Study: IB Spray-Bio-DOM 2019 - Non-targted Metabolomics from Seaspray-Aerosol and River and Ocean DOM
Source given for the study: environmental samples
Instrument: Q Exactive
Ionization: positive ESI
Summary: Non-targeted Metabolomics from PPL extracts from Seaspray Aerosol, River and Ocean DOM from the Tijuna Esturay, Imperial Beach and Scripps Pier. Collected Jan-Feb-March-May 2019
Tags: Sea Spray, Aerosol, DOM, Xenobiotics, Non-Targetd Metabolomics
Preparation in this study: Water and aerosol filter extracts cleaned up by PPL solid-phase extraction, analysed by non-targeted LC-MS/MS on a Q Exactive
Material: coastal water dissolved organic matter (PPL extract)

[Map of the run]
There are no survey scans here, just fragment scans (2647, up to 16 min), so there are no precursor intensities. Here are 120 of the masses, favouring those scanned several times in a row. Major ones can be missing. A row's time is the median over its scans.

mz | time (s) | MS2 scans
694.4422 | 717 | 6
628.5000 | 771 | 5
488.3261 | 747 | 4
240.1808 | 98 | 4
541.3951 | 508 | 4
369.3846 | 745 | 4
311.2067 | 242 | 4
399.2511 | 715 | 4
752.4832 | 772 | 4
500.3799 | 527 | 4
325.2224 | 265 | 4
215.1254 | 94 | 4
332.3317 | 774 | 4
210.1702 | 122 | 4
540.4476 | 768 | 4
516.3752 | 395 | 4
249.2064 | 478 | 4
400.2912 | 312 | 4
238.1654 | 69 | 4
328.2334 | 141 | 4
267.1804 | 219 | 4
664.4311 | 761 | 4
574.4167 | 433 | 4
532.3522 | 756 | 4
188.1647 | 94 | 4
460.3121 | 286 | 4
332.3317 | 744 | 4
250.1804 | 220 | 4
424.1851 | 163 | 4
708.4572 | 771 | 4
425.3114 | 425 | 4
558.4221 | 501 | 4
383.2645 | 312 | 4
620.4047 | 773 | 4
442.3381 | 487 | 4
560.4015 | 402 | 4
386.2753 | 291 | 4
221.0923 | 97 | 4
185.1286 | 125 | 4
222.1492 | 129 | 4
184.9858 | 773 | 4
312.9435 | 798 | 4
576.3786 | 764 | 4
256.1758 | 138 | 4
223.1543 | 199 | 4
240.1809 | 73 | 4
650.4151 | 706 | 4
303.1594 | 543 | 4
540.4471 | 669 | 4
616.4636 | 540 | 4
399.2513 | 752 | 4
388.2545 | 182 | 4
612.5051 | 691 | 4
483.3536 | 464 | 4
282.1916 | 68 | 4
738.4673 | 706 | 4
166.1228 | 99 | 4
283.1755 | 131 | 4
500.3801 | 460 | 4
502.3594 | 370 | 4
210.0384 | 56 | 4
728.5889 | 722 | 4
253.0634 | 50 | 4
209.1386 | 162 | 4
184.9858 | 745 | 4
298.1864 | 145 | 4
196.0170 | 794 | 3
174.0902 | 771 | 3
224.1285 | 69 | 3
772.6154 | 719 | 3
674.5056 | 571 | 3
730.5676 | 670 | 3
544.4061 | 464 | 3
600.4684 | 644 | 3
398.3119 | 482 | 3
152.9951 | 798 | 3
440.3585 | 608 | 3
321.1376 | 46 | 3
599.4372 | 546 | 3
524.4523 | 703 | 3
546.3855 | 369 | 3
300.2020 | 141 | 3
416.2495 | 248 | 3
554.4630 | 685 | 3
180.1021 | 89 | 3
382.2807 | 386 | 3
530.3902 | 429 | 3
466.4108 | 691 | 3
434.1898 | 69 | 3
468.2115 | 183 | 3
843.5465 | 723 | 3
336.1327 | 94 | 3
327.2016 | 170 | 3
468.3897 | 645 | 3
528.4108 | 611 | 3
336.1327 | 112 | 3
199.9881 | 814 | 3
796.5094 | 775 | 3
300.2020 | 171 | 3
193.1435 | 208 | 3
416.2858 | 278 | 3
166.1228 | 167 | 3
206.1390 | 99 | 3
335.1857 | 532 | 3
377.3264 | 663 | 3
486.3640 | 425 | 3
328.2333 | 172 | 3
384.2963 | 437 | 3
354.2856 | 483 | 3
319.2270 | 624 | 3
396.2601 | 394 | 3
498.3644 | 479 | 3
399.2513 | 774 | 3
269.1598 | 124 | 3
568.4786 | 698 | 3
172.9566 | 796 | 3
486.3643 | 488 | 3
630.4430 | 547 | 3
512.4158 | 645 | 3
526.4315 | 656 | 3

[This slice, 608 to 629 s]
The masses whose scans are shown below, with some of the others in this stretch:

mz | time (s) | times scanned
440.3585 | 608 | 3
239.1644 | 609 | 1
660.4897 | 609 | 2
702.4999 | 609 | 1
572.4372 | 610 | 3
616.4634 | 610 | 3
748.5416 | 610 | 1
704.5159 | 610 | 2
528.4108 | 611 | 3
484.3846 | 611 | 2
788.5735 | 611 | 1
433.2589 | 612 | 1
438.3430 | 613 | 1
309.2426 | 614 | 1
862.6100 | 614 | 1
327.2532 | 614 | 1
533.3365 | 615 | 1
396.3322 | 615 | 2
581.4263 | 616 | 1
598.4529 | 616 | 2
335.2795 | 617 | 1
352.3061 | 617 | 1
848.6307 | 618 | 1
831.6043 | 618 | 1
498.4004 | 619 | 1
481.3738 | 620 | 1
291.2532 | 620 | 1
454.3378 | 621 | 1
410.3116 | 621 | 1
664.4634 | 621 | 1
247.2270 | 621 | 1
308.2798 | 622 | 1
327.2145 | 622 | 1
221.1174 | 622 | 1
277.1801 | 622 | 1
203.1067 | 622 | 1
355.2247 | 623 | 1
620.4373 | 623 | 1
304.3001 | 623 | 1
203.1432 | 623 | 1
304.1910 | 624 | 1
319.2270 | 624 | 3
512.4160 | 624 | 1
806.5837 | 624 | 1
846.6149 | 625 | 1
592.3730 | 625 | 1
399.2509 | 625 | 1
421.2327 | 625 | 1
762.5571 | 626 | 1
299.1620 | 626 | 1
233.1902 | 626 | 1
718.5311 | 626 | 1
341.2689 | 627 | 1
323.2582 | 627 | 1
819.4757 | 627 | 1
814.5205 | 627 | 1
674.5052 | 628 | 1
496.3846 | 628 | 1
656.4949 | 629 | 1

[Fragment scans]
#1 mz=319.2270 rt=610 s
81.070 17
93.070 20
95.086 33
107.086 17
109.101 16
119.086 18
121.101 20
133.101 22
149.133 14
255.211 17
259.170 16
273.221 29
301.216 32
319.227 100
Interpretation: Ion formula C20H31O3+; adduct and structure open. Estimated probability 0.99.
Peaks: 319.227 precursor; 301.216 C20H29O2+ (loss of H2O); 273.221 C19H29O+ (loss of CH2O2); 259.170 C17H23O2+ (loss of C3H8O); 255.211 C19H27+ (loss of CH2O2 + H2O); 149.133 C11H17+ (loss of C9H14O3); 121.101 C9H13+ (loss of C11H18O3); 119.086 C9H11+; 109.101 C8H13+; 107.086 C8H11+; 95.086 C7H11+; 93.070 C7H9+; 81.070 C6H9+

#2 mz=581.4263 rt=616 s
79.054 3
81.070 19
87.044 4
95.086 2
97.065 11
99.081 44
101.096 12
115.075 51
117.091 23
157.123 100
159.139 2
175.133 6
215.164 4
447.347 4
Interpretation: Likely formula C30H60O10 ([M+H]+, ion C30H61O10+). Estimated probability 0.80.
Peaks: 175.133 C9H19O3+; 157.123 C9H17O2+; 117.091 C6H13O2+; 115.075 C6H11O2+; 101.096 C6H13O+; 99.081 C6H11O+; 97.065 C6H9O+; 81.070 C6H9+
Possible structures for C30H60O10 [M+H]+ (probability): C=CCOCC(C)OCC(C)OCC(C)OCC(C)OCC(C)OCC(C)OCC(C)OCC(C)OCC(C)O (in silico): 0.06; 1,5,9,13,17,21,25,29,33,37-decaoxacyclotetracontane, C1COCCCOCCCOCCCOCCCOCCCOCCCOCCCOCCCOCCCOC1: 0.05; other: 0.89

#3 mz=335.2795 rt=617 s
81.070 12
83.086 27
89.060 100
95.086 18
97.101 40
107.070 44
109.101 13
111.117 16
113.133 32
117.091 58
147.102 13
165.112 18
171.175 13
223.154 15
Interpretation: Likely formula C18H38O5 ([M+H]+, ion C18H39O5+). Estimated probability 0.89.
Peaks: 223.154 C10H23O5+ (loss of C8H16); 171.175 C11H23O+ (loss of C7H16O4); 165.112 C7H17O4+ (loss of C11H22O); 147.102 C7H15O3+ (loss of C11H24O2); 117.091 C6H13O2+; 113.133 C8H17+; 111.117 C8H15+; 109.101 C8H13+; 107.070 C4H11O3+; 97.101 C7H13+; 95.086 C7H11+; 83.086 C6H11+; 81.070 C6H9+

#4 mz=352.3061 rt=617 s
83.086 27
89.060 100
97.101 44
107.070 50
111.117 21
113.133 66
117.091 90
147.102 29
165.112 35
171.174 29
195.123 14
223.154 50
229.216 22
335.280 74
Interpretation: Comes out with scan 3, and the two masses fit one molecule, C18H38O5, as [M+H]+ there and [M+NH4]+ here. So this ion is probably C18H42NO5+.
Peaks: 335.280 C18H39O5+ (loss of NH3); 223.154 C10H23O5+ (loss of C8H19N); 195.123 C8H19O5+ (loss of C10H23N); 171.174 C11H23O+; 165.112 C7H17O4+ (loss of C11H25NO); 147.102 C7H15O3+; 117.091 C6H13O2+; 113.133 C8H17+; 111.117 C8H15+; 107.070 C4H11O3+; 97.101 C7H13+; 83.086 C6H11+

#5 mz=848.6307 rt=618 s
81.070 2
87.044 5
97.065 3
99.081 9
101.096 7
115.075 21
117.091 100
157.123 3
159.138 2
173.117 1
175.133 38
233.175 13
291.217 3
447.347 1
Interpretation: [M+NH4]+ of C42H86O15, probably CC(O)COC(C)COC(C)COC(C)COC(C)COC(C)COC(C)COC(C)COC(C)COC(C)COC(C)COC(C)COC(C)COC(C)CO. Estimated probability 0.78. Likely class: Organooxygen compounds.
Peaks: 233.175 C12H25O4+; 175.133 C9H19O3+; 117.091 C6H13O2+; 115.075 C6H11O2+; 101.096 C6H13O+; 99.081 C6H11O+; 87.044 C4H7O2+
Possible structures for C42H86O15 [M+NH4]+ (probability): CC(O)COC(C)COC(C)COC(C)COC(C)COC(C)COC(C)COC(C)COC(C)COC(C)COC(C)COC(C)COC(C)COC(C)CO: 0.78; other: 0.22

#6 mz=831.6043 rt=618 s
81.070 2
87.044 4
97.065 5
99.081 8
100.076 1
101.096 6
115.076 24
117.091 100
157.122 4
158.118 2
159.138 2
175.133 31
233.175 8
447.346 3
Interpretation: Comes out with scan 5, and the two masses fit one molecule, C42H86O15, as [M+NH4]+ there and [M+H]+ here. [M+H]+ of C42H86O15, probably CC(O)COC(C)COC(C)COC(C)COC(C)COC(C)COC(C)COC(C)COC(C)COC(C)COC(C)COC(C)COC(C)COC(C)CO. Estimated probability 0.74. Likely class: Organooxygen compounds.
Peaks: 233.175 C12H25O4+; 175.133 C9H19O3+; 117.091 C6H13O2+; 115.076 C6H11O2+; 101.096 C6H13O+; 99.081 C6H11O+; 97.065 C6H9O+
Possible structures for C42H86O15 [M+H]+ (probability): CC(O)COC(C)COC(C)COC(C)COC(C)COC(C)COC(C)COC(C)COC(C)COC(C)COC(C)COC(C)COC(C)COC(C)CO: 0.74; OCCCOCCCOCCCOCCCOCCCOCCCOCCCOCCCOCCCOCCCOCCCOCCCOCCCOCCCO: 0.03; other: 0.23

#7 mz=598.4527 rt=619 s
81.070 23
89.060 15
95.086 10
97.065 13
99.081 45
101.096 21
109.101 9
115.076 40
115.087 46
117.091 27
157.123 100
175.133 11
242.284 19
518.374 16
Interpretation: Appears at about the same time as scan 2, and the two masses fit one molecule, C30H60O10, as [M+H]+ there and [M+NH4]+ here. That would make the ion C30H64NO10+.
Peaks: 242.284 C16H36N+; 175.133 C9H19O3+; 157.123 C9H17O2+; 117.091 C6H13O2+; 115.076 C6H11O2+; 109.101 C8H13+; 101.096 C6H13O+; 99.081 C6H11O+; 97.065 C6H9O+; 95.086 C7H11+; 89.060 C4H9O2+; 81.070 C6H9+
Possible structures for C30H60O10 [M+NH4]+ (probability): C=CCOCC(C)OCC(C)OCC(C)OCC(C)OCC(C)OCC(C)OCC(C)OCC(C)OCC(C)O (in silico): 0.09; 1,5,9,13,17,21,25,29,33,37-decaoxacyclotetracontane, C1COCCCOCCCOCCCOCCCOCCCOCCCOCCCOCCCOCCCOC1: 0.05; C=CCOC(C)COC(C)COC(C)COC(C)COC(C)COC(C)COC(C)COC(C)COC(C)CO (in silico): 0.03; other: 0.83

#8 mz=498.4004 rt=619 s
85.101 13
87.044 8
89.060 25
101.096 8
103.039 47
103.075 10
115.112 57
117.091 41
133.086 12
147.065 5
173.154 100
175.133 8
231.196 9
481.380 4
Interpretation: Likely formula C25H52O8 ([M+NH4]+, ion C25H56NO8+). Estimated probability 0.88. Likely class: Organooxygen compounds.
Peaks: 231.196 C13H27O3+; 175.133 C9H19O3+; 173.154 C10H21O2+; 147.065 C6H11O4+; 117.091 C6H13O2+; 115.112 C7H15O+; 103.075 C5H11O2+; 103.039 C4H7O3+; 101.096 C6H13O+; 89.060 C4H9O2+; 87.044 C4H7O2+; 85.101 C6H13+

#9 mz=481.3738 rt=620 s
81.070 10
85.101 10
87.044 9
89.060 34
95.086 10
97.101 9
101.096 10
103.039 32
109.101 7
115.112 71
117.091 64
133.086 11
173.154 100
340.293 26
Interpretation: Elutes with scan 8, and the two masses fit one molecule, C25H52O8, as [M+NH4]+ there and [M+H]+ here. So this ion is probably C25H53O8+.
Peaks: 173.154 C10H21O2+; 117.091 C6H13O2+; 115.112 C7H15O+; 109.101 C8H13+; 103.039 C4H7O3+; 101.096 C6H13O+; 97.101 C7H13+; 95.086 C7H11+; 89.060 C4H9O2+; 87.044 C4H7O2+; 85.101 C6H13+; 81.070 C6H9+
Possible structures for C25H52O8 [M+H]+ (probability): CCCCOCC(C)OCC(C)OCC(C)OCC(C)OCC(C)OCC(C)OCC(C)O: 0.14; other: 0.86

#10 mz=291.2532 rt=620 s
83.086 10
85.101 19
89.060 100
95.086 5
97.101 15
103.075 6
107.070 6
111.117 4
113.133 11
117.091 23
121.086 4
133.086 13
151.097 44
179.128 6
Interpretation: Likely formula C16H34O4 ([M+H]+, ion C16H35O4+). Estimated probability 0.92. Likely class: Organooxygen compounds.
Peaks: 179.128 C8H19O4+ (loss of C8H16); 151.097 C6H15O4+ (loss of C10H20); 121.086 C5H13O3+ (loss of C11H22O); 117.091 C6H13O2+ (loss of C10H22O2); 113.133 C8H17+ (loss of C8H18O4); 111.117 C8H15+; 107.070 C4H11O3+ (loss of C12H24O); 103.075 C5H11O2+ (loss of C11H24O2); 97.101 C7H13+; 95.086 C7H11+; 85.101 C6H13+; 83.086 C6H11+

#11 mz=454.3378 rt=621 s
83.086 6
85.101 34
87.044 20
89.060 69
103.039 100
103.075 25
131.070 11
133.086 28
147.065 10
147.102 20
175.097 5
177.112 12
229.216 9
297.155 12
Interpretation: Tentatively CCCCCCCCCCOCCOCCOCCOCCOCCOCC(=O)O or a related isomer (C22H44O8, [M+NH4]+). Estimated probability 0.54. Likely class: Carboxylic acids and derivatives.
Peaks: 297.155 C12H25O8+ (loss of C10H23N); 229.216 C14H29O2+; 177.112 C8H17O4+; 175.097 C8H15O4+; 147.102 C7H15O3+; 147.065 C6H11O4+; 131.070 C6H11O3+; 103.075 C5H11O2+; 103.039 C4H7O3+; 89.060 C4H9O2+; 87.044 C4H7O2+; 85.101 C6H13+; 83.086 C6H11+

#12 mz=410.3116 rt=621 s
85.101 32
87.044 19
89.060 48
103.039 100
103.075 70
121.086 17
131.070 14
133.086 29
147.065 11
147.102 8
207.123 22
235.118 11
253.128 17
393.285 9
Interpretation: Tentatively 2-[2-[2-[2-(2-decoxyethoxy)ethoxy]ethoxy]ethoxy]acetic acid, CCCCCCCCCCOCCOCCOCCOCCOCC(=O)O or a related isomer (C20H40O7, [M+NH4]+). Estimated probability 0.63. Likely class: Carboxylic acids and derivatives.
Peaks: 393.285 C20H41O7+ (loss of NH3); 253.128 C10H21O7+ (loss of C10H23N); 207.123 C9H19O5+; 147.102 C7H15O3+; 147.065 C6H11O4+; 131.070 C6H11O3+; 121.086 C5H13O3+; 103.075 C5H11O2+; 103.039 C4H7O3+; 89.060 C4H9O2+; 87.044 C4H7O2+; 85.101 C6H13+

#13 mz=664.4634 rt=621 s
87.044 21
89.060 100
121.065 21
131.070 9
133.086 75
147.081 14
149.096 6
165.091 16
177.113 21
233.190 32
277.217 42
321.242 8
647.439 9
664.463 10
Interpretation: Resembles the [M+NH4]+ spectrum of Nonoxynol-9 (CCCCCCCCCc1ccc(OCCOCCOCCOCCOCCOCCOCCOCCOCCO)cc1, m/z 634.4525); the precursor differs by +CH2O. (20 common, 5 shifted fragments) Ion C34H66NO11+, neutral C34H62O11. The scaffold is a hypothesis.
Peaks: 664.463 precursor; 647.439 C34H63O11+ (loss of NH3); 321.242 C20H33O3+; 277.217 C18H29O2+; 177.113 C8H17O4+; 165.091 C10H13O2+; 149.096 C10H13O+; 147.081 C10H11O+; 131.070 C6H11O3+; 121.065 C8H9O+; 89.060 C4H9O2+; 87.044 C4H7O2+

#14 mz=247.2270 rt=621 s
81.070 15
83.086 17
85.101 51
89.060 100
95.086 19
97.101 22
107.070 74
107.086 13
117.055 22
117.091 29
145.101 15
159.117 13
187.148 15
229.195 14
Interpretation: Likely formula C14H30O3 ([M+H]+, ion C14H31O3+). Estimated probability 0.86.
Peaks: 117.091 C6H13O2+ (loss of C8H18O); 107.086 C8H11+; 107.070 C4H11O3+ (loss of C10H20); 97.101 C7H13+; 95.086 C7H11+; 85.101 C6H13+ (loss of C8H18O3); 83.086 C6H11+; 81.070 C6H9+

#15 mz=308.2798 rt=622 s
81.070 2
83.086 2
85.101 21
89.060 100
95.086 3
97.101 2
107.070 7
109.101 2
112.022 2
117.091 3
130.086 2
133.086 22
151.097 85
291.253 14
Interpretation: Comes out with scan 10, and the two masses fit one molecule, C16H34O4, as [M+H]+ there and [M+NH4]+ here. Tentatively 2-[2-(2-decoxyethoxy)ethoxy]ethanol, CCCCCCCCCCOCCOCCOCCO or a related isomer (C16H34O4, [M+NH4]+). Estimated probability 0.56. Likely class: Organooxygen compounds.
Peaks: 291.253 C16H35O4+ (loss of NH3); 151.097 C6H15O4+ (loss of C10H23N); 107.070 C4H11O3+; 85.101 C6H13+

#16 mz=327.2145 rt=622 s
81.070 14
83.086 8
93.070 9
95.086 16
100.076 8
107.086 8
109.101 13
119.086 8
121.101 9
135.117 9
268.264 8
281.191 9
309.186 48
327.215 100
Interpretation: Fragments with one fitting formula: 135.117 C10H15+, 121.101 C9H13+, 119.086 C9H11+, 109.101 C8H13+, 107.086 C8H11+, 100.076 C5H10NO+, 95.086 C7H11+, 93.070 C7H9+, 83.086 C6H11+, 81.070 C6H9+.

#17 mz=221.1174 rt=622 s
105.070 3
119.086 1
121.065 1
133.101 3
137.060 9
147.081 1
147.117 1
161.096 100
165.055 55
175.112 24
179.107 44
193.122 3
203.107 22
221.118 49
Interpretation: Ion formula C13H17O3+; adduct and structure open. Estimated probability 1.00.
Peaks: 221.118 precursor; 203.107 C13H15O2+ (loss of H2O); 179.107 C11H15O2+ (loss of C2H2O); 175.112 C12H15O+ (loss of CH2O2); 165.055 C9H9O3+ (loss of C4H8); 161.096 C11H13O+ (loss of C2H4O2); 137.060 C8H9O2+ (loss of C5H8O)

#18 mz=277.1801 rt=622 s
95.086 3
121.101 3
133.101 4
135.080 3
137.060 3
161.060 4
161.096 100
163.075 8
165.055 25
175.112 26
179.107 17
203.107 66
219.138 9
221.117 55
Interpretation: Ion formula C17H25O3+; adduct and structure open. Estimated probability 1.00.
Peaks: 221.117 C13H17O3+ (loss of C4H8); 219.138 C14H19O2+ (loss of C3H6O); 203.107 C13H15O2+ (loss of C4H10O); 179.107 C11H15O2+ (loss of C6H10O); 175.112 C12H15O+ (loss of C5H10O2); 165.055 C9H9O3+ (loss of C8H16); 163.075 C10H11O2+ (loss of C7H14O); 161.096 C11H13O+ (loss of C6H12O2); 161.060 C10H9O2+ (loss of C7H16O)

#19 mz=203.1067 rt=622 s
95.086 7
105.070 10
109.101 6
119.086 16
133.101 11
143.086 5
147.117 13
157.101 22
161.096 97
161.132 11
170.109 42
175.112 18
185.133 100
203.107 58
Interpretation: Ion formula C13H15O2+; adduct and structure open. Estimated probability 1.00.
Peaks: 203.107 precursor; 175.112 C12H15O+ (loss of CO); 161.096 C11H13O+ (loss of C2H2O); 157.101 C12H13+ (loss of CH2O2); 147.117 C11H15+ (loss of C2O2); 143.086 C11H11+ (loss of C2H4O2); 119.086 C9H11+ (loss of C4H4O2); 105.070 C8H9+ (loss of C5H6O2); 95.086 C7H11+ (loss of C6H4O2)

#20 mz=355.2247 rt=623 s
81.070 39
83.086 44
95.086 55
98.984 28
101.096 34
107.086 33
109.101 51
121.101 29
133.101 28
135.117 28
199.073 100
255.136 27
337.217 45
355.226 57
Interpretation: Likely formula C16H35O6P ([M+H]+, ion C16H36O6P+). A better scan would help confirm this. Estimated probability 0.84.
Peaks: 355.226 precursor; 255.136 C10H24O5P+ (loss of C6H12O); 199.073 C6H16O5P+ (loss of C10H20O); 135.117 C10H15+; 121.101 C9H13+; 109.101 C8H13+; 107.086 C8H11+; 101.096 C6H13O+; 98.984 H4O4P+; 95.086 C7H11+; 83.086 C6H11+; 81.070 C6H9+
Possible structures for C16H35O6P [M+H]+ (probability): CCCCOCCOP(=O)(OCCCC)OCCOCCCC (in silico): 0.17; other: 0.83

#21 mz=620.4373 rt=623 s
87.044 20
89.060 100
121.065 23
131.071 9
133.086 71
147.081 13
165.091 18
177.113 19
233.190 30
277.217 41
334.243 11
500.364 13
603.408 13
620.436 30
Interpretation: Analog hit: Nonoxynol-9 | CCCCCCCCCc1ccc(OCCOCCOCCOCCOCCOCCOCCOCCOCCO)cc1 | [M+NH4]+ | delta -14.0157 | -CH2. 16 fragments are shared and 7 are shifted. So [M+NH4]+ of C32H58O10. The formula is firmer than the structure.
Peaks: 620.436 precursor; 277.217 C18H29O2+; 233.190 C16H25O+; 177.113 C8H17O4+; 165.091 C10H13O2+; 147.081 C10H11O+; 131.071 C6H11O3+; 121.065 C8H9O+; 89.060 C4H9O2+; 87.044 C4H7O2+

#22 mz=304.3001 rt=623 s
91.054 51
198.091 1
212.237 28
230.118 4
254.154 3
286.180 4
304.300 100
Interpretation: Likely formula C21H38N ([M]+, ion C21H38N+). Estimated probability 0.81. Likely class: Benzene and substituted derivatives.
Peaks: 304.300 precursor; 212.237 C14H30N+ (loss of C7H8); 91.054 C7H7+

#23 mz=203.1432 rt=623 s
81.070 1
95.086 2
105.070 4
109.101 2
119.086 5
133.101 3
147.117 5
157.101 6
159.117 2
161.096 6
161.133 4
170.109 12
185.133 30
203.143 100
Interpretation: Likely formula C14H18O ([M+H]+, ion C14H19O+). Estimated probability 0.70.
Peaks: 203.143 precursor; 185.133 C14H17+ (loss of H2O); 170.109 C13H14+•; 161.133 C12H17+ (loss of C2H2O); 161.096 C11H13O+ (loss of C3H6); 159.117 C12H15+ (loss of C2H4O); 157.101 C12H13+ (loss of C2H6O); 147.117 C11H15+ (loss of C3H4O); 119.086 C9H11+ (loss of C5H8O); 109.101 C8H13+ (loss of C6H6O); 105.070 C8H9+ (loss of C6H10O); 95.086 C7H11+ (loss of C7H8O); 81.070 C6H9+ (loss of C8H10O)

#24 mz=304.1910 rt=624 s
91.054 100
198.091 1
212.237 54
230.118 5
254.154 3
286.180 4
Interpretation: Ion formula C18H26NO3+; adduct and structure open. Estimated probability 0.99.
Peaks: 286.180 C18H24NO2+ (loss of H2O); 230.118 C14H16NO2+ (loss of C4H10O); 91.054 C7H7+

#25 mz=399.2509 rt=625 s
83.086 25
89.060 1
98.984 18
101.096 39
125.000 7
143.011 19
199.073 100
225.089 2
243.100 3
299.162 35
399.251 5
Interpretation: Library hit: Tri(butoxyethyl)phosphate; C18H39O7P; [M+H]+; CCCCOCCOP(=O)(OCCOCCCC)OCCOCCCC. (Organic acids and derivatives > Organic phosphoric acids and derivatives).
Peaks: 399.251 precursor; 299.162 C12H28O6P+ (*OP(=O)(OCCOCCCC)OCCOCCCC); 243.100 C8H20O6P+ (loss of C10H20O); 225.089 C8H18O5P+ (loss of C10H22O2); 199.073 C6H16O5P+; 143.011 C2H8O5P+; 125.000 C2H6O4P+; 101.096 C6H13O+ (*CCOCCCC); 98.984 H4O4P+; 83.086 C6H11+

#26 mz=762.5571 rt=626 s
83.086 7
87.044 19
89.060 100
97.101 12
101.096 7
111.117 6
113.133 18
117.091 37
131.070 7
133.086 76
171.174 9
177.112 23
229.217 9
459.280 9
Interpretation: Likely formula C37H76O14 ([M+NH4]+, ion C37H80NO14+). Estimated probability 0.93. Likely class: Organooxygen compounds.
Peaks: 459.280 C20H43O11+; 229.217 C14H29O2+; 177.112 C8H17O4+; 171.174 C11H23O+; 131.070 C6H11O3+; 117.091 C6H13O2+; 113.133 C8H17+; 111.117 C8H15+; 101.096 C6H13O+; 97.101 C7H13+; 89.060 C4H9O2+; 87.044 C4H7O2+; 83.086 C6H11+
Possible structures for C37H76O14 [M+NH4]+ (probability): CCCCCCCCOCC(C)OCC(C)OCC(C)OCCOCCOCCOCCOCCOCCOCCOCCOCCOCCO (in silico): 0.17; CCCCCCCCCCCOCCOCCOCCOCCOCCOCCOCCOCCOCCOCCOCCOCCOCCO: 0.04; other: 0.79

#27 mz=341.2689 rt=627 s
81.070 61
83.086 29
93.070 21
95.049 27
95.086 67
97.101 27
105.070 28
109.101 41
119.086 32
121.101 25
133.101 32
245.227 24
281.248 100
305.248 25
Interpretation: Likely formula C20H36O4 ([M+H]+, ion C20H37O4+). Estimated probability 0.84.
Peaks: 305.248 C20H33O2+ (loss of 2 H2O); 281.248 C18H33O2+ (loss of C2H4O2); 245.227 C18H29+; 121.101 C9H13+; 119.086 C9H11+; 109.101 C8H13+; 105.070 C8H9+; 97.101 C7H13+; 95.086 C7H11+; 95.049 C6H7O+; 93.070 C7H9+; 83.086 C6H11+; 81.070 C6H9+

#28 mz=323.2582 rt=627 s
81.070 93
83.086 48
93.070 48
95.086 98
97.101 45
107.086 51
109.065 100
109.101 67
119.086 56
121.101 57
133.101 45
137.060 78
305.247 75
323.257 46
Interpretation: Elutes with scan 27, and the two masses fit one molecule, C20H36O4, as [M+H]+ there and [M+H-H2O]+ here. That would make the ion C20H35O3+.
Peaks: 323.257 precursor; 305.247 C20H33O2+ (loss of H2O); 137.060 C8H9O2+ (loss of C12H26O); 121.101 C9H13+; 119.086 C9H11+; 109.101 C8H13+; 109.065 C7H9O+; 107.086 C8H11+; 97.101 C7H13+; 95.086 C7H11+; 93.070 C7H9+; 83.086 C6H11+; 81.070 C6H9+

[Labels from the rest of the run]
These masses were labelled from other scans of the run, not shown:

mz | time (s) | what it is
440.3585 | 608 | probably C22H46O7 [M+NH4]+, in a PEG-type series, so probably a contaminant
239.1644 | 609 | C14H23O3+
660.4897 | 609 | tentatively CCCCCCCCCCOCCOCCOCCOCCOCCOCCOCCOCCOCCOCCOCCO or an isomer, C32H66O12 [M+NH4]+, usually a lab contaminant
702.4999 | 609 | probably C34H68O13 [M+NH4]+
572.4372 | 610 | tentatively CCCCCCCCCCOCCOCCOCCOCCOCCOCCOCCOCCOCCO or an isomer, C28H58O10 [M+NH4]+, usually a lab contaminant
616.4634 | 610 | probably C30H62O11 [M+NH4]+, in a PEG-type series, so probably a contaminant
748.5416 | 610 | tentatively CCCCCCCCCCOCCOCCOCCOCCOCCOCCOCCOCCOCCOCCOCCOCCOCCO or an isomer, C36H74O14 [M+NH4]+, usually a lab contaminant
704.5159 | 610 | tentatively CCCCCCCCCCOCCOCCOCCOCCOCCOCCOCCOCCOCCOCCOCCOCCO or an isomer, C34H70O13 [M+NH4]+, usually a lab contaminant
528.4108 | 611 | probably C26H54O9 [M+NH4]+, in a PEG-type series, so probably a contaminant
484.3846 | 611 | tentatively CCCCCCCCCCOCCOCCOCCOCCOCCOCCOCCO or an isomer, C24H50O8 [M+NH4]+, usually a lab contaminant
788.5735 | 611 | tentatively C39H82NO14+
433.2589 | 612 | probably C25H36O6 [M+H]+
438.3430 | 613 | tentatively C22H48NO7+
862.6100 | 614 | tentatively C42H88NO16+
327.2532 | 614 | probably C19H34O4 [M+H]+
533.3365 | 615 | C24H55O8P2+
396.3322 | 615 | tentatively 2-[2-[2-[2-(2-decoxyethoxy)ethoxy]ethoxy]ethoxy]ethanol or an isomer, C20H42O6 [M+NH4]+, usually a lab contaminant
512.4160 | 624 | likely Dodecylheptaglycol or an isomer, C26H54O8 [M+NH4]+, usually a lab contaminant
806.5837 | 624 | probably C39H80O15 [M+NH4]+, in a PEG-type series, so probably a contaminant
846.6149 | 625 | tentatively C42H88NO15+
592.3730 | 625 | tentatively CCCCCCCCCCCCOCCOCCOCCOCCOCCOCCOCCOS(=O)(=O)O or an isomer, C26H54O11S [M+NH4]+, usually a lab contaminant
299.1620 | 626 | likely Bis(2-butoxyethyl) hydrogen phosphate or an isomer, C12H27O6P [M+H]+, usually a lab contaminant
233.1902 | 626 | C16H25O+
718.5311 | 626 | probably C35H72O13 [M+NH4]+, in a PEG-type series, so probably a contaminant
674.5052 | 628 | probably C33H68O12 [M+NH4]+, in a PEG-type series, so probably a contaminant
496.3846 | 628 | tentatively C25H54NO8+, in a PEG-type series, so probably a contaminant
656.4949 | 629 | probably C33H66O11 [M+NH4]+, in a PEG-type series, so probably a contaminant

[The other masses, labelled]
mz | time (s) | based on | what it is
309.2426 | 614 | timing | probably [M+H-H2O]+ of the molecule that gives 327.2532 (C19H34O4)
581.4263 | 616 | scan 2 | probably C30H60O10 [M+H]+
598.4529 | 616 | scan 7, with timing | probably [M+NH4]+ of the molecule that gives 581.4263 (C30H60O10)
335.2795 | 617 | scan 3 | probably C18H38O5 [M+H]+
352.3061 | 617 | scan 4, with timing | probably [M+NH4]+ of the molecule that gives 335.2795 (C18H38O5)
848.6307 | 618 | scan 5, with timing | probably [M+NH4]+ of the molecule that gives 831.6043 (C42H86O15), usually a lab contaminant
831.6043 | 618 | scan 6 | likely CC(O)COC(C)COC(C)COC(C)COC(C)COC(C)COC(C)COC(C)COC(C)COC(C)COC(C)COC(C)COC(C)COC(C)CO, C42H86O15 [M+H]+, usually a lab contaminant
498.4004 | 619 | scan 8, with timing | probably [M+NH4]+ of the molecule that gives 481.3738 (C25H52O8)
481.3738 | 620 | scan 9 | probably C25H52O8 [M+H]+
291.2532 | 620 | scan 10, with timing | probably [M+H]+ of the molecule that gives 308.2798 (tentatively 2-[2-(2-decoxyethoxy)ethoxy]ethanol or an isomer), usually a lab contaminant
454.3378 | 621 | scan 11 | tentatively CCCCCCCCCCOCCOCCOCCOCCOCCOCC(=O)O or an isomer, C22H44O8 [M+NH4]+, usually a lab contaminant
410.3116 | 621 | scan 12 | tentatively 2-[2-[2-[2-(2-decoxyethoxy)ethoxy]ethoxy]ethoxy]acetic acid or an isomer, C20H40O7 [M+NH4]+, usually a lab contaminant
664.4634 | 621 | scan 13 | probably C34H62O11 [M+NH4]+
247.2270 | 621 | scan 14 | probably C14H30O3 [M+H]+
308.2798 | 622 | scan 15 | tentatively 2-[2-(2-decoxyethoxy)ethoxy]ethanol or an isomer, C16H34O4 [M+NH4]+, usually a lab contaminant
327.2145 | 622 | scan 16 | not assigned
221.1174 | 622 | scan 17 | C13H17O3+
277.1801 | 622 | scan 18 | C17H25O3+
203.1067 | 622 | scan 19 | C13H15O2+
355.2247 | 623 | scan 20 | probably C16H35O6P [M+H]+
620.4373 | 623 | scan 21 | probably C32H58O10 [M+NH4]+
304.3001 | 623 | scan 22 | probably C21H38N [M]+
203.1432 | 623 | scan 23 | probably C14H18O [M+H]+
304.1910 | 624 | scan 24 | C18H26NO3+
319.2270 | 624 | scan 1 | C20H31O3+
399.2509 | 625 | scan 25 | putatively Tri(butoxyethyl)phosphate, C18H39O7P [M+H]+, usually a lab contaminant
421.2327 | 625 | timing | probably [M+Na]+ of the molecule that gives 399.2509 (putatively Tri(butoxyethyl)phosphate), usually a lab contaminant
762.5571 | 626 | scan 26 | probably C37H76O14 [M+NH4]+, in a PEG-type series, so probably a contaminant
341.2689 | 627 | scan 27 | probably C20H36O4 [M+H]+
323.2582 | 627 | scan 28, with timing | probably [M+H-H2O]+ of the molecule that gives 341.2689 (C20H36O4)
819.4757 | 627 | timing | probably [2M+Na]+ of the molecule that gives 399.2509 (putatively Tri(butoxyethyl)phosphate), usually a lab contaminant
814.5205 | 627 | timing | probably [2M+NH4]+ of the molecule that gives 399.2509 (putatively Tri(butoxyethyl)phosphate), usually a lab contaminant

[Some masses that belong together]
- At 614 s, 2 masses probably come from one molecule, C19H34O4: 327.2532 [M+H]+ and 309.2426 [M+H-H2O]+.
- At 616 s, 2 masses probably come from one molecule, C30H60O10: 581.4263 [M+H]+ and 598.4529 [M+NH4]+.
- At 617 s, 2 masses probably come from one molecule, C18H38O5: 335.2795 [M+H]+ and 352.3061 [M+NH4]+.
- At 618 s, 2 masses probably come from one molecule, likely CC(O)COC(C)COC(C)COC(C)COC(C)COC(C)COC(C)COC(C)COC(C)COC(C)COC(C)COC(C)COC(C)COC(C)CO (C42H86O15), usually a lab contaminant: 831.6043 [M+H]+ and 848.6307 [M+NH4]+.
- At 620 s, 2 masses probably come from one molecule, C25H52O8: 481.3738 [M+H]+ and 498.4004 [M+NH4]+.
- At 622 s, 2 masses probably come from one molecule, tentatively 2-[2-(2-decoxyethoxy)ethoxy]ethanol or an isomer (C16H34O4), usually a lab contaminant: 308.2798 [M+NH4]+ and 291.2532 [M+H]+.
- At 625 s, 4 masses probably come from one molecule, putatively Tri(butoxyethyl)phosphate (C18H39O7P), usually a lab contaminant: 399.2509 [M+H]+, 421.2327 [M+Na]+, 819.4757 [2M+Na]+ and 814.5205 [2M+NH4]+.
- At 627 s, 2 masses probably come from one molecule, C20H36O4: 341.2689 [M+H]+ and 323.2582 [M+H-H2O]+.